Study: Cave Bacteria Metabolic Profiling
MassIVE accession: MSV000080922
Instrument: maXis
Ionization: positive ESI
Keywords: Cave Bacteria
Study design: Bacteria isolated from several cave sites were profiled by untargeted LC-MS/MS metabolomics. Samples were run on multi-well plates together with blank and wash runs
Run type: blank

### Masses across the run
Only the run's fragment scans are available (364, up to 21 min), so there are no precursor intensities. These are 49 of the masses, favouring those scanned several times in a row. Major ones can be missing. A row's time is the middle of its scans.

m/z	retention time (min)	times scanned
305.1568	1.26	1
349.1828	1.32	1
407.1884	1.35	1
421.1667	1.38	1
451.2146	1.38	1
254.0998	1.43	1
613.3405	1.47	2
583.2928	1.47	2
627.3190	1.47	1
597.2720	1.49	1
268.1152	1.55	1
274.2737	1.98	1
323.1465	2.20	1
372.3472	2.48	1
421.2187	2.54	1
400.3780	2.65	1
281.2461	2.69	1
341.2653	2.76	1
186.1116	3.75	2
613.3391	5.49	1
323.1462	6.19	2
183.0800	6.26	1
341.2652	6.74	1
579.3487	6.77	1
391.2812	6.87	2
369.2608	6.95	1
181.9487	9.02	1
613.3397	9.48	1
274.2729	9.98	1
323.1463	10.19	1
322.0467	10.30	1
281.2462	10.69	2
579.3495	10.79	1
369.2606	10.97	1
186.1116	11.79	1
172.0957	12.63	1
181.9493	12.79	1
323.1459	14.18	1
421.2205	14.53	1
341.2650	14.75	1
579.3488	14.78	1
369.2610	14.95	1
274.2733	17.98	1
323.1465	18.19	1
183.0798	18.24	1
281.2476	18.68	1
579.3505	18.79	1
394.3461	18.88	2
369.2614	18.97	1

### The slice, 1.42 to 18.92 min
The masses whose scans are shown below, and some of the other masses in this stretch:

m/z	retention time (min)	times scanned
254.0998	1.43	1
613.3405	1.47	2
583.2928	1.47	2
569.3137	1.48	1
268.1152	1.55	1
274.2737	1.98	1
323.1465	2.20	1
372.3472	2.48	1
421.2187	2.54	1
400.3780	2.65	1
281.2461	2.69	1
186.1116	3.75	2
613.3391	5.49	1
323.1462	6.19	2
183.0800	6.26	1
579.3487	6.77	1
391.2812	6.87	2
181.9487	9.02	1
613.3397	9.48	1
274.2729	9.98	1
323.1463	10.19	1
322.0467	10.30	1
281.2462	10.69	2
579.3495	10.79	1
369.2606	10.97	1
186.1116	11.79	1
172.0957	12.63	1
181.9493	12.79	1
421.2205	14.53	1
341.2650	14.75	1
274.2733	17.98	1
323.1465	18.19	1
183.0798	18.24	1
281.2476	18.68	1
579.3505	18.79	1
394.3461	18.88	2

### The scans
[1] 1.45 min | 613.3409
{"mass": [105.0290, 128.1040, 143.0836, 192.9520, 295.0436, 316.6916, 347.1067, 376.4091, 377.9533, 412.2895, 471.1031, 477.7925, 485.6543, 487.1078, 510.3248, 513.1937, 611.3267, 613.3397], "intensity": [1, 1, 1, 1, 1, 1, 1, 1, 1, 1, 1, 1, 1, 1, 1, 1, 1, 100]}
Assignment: Tentative composition C26H54NaO14+. This ion alone may not settle the call.

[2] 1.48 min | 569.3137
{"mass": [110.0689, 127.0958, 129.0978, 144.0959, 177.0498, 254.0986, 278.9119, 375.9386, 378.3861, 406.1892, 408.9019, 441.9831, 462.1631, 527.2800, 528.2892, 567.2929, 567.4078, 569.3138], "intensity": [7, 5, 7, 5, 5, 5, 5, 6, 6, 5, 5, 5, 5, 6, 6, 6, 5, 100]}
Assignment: Tentative composition C24H50NaO13+. This ion alone may not settle the call.

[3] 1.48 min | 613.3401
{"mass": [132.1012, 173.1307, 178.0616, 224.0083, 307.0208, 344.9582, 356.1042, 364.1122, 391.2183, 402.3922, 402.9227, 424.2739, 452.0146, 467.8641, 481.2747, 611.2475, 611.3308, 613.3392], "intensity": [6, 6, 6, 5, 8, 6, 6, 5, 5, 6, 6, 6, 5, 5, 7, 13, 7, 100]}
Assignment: Tentative composition C26H54NaO14+. This ion alone may not settle the call.

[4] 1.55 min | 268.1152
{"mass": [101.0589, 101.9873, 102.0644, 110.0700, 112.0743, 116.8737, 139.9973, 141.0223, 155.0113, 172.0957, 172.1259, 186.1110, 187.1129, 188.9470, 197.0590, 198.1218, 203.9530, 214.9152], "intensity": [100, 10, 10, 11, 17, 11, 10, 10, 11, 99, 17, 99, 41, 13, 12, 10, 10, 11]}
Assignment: Ranked ion formulas (unconfirmed): C13H18NO5+, score 0.14. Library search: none.

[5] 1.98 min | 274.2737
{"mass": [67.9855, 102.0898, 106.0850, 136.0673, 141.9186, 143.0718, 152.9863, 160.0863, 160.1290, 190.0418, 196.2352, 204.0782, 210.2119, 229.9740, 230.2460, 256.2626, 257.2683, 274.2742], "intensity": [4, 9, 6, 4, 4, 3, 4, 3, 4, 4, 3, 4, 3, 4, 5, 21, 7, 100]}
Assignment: Tentative composition C16H36NO2+.

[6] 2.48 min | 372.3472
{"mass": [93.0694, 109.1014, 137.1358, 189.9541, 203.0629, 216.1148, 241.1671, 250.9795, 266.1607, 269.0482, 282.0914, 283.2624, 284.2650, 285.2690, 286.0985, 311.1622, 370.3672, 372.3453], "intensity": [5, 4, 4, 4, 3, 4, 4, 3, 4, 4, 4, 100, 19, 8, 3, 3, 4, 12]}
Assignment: Tentative composition C22H46NO3+. (p = 0.83).
Peak formulas, by exact mass: 372.3453 precursor | 283.2624 C18H35O2+ | 109.1014 C8H13+ | 93.0694 C7H9+

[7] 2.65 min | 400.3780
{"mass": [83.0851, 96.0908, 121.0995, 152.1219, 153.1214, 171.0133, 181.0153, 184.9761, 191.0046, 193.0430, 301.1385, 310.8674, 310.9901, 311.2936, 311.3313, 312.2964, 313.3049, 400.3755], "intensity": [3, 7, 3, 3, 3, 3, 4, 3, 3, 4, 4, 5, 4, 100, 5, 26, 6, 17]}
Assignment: Tentative composition C24H50NO3+. (p = 0.57).
Peak formulas, by exact mass: 400.3755 precursor | 311.3313 C21H43O+ | 311.2936 C20H39O2+

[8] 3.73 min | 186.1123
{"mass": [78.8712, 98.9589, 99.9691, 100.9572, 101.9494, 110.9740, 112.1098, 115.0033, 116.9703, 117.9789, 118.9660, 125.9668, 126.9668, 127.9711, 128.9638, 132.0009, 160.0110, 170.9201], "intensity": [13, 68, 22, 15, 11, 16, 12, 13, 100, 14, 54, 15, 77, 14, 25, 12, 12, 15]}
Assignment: Tentative composition C9H16NO3+. Some main peaks are unassigned, so the spectrum may be mixed.

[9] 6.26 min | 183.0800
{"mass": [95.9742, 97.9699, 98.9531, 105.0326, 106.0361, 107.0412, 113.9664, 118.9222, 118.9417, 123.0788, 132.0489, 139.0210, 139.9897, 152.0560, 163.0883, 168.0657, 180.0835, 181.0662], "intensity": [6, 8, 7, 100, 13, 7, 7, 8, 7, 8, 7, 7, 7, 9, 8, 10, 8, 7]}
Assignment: Likely formula C13H10O ([M+H]+, ion C13H11O+). (p = 0.86).
Ranked candidates for C13H10O [M+H]+: Benzophenone, O=C(c1ccccc1)c1ccccc1: 0.39 | none of these: 0.61
Peak formulas, by exact mass: 105.0326 C7H5O+

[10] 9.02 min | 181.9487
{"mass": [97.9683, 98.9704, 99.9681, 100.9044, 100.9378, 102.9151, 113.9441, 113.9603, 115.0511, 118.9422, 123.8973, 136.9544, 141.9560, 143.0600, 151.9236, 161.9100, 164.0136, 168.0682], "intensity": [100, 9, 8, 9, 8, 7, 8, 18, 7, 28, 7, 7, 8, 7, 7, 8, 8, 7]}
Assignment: Likely inorganic or metal-containing ion. This scan alone may not settle the call. (p = 0.72)

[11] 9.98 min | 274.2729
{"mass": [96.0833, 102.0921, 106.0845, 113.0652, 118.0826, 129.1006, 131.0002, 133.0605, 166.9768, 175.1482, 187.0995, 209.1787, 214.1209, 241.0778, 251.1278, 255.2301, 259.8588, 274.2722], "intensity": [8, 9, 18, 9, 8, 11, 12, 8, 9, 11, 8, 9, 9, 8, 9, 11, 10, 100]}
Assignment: Tentative composition C16H36NO2+. This scan alone may not settle the call.

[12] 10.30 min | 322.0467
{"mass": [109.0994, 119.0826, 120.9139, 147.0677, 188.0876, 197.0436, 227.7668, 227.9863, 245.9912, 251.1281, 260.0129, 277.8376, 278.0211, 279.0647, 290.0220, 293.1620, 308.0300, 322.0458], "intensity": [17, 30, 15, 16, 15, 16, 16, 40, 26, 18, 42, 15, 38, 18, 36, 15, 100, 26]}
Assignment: Mass differences fit CH4O to 290.0220. Formula: undetermined. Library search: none.

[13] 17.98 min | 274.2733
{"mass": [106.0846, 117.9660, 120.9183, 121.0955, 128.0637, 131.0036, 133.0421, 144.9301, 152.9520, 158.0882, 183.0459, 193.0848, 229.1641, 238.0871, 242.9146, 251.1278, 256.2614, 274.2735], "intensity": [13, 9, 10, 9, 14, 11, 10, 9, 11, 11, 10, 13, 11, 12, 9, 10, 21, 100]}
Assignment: Tentative composition C16H36NO2+.

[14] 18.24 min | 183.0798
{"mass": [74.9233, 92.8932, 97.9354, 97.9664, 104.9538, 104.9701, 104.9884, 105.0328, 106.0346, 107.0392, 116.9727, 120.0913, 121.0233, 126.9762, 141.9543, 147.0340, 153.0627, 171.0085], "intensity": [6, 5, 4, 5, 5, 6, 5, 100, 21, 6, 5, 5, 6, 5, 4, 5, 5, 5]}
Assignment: Likely formula C13H10O ([M+H]+, ion C13H11O+). This scan alone may not settle the call. (p = 0.82).
Ranked candidates for C13H10O [M+H]+: Benzophenone, O=C(c1ccccc1)c1ccccc1: 0.35 | Atractylodin, CC=CC#CC#CC=Cc1ccco1: 0.06 | 2-(3-phenylpropa-1,2-dienyl)furan, C(=Cc1ccccc1)=Cc1ccco1: 0.05 | none of these: 0.54
Peak formulas, by exact mass: 105.0328 C7H5O+

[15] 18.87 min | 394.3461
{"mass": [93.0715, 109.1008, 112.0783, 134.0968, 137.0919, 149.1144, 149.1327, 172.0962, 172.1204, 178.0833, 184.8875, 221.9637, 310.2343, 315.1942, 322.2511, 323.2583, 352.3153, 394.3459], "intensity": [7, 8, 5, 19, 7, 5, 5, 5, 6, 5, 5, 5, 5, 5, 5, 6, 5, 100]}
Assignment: Tentative composition C28H44N+. This scan alone may not settle the call.

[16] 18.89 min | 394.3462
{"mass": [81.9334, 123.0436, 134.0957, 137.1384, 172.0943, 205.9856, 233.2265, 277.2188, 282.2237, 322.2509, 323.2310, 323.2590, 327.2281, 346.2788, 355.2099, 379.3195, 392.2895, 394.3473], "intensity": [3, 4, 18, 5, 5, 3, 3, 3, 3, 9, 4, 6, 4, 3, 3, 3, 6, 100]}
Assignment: Composition C28H44N+; not identified further. This scan alone may not settle the call.

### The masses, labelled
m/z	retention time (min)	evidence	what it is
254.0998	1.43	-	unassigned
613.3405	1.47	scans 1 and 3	tentatively C26H54NaO14+
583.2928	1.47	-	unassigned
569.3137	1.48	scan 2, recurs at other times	tentatively C24H50NaO13+ (perhaps background, or a peak's tail)
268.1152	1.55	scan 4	unassigned
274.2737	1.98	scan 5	tentatively C16H36NO2+
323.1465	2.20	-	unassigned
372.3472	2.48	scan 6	tentatively C22H46NO3+
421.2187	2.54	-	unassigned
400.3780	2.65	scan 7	tentatively C24H50NO3+
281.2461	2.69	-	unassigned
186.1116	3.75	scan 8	tentatively C9H16NO3+ (the spectrum may be mixed)
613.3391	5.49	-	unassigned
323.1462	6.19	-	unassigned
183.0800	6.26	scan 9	probably C13H10O [M+H]+
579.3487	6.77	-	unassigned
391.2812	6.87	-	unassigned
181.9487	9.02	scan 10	probably an inorganic or metal-containing ion
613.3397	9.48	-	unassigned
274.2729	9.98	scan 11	tentatively C16H36NO2+
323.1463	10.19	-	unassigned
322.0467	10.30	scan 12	unassigned
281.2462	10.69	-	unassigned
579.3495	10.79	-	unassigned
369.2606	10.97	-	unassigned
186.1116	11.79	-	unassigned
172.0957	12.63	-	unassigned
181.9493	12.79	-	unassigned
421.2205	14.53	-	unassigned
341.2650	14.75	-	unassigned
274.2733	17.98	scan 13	tentatively C16H36NO2+
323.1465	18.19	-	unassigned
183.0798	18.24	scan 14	probably C13H10O [M+H]+
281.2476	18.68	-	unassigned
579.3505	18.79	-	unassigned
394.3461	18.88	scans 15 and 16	tentatively C28H44N+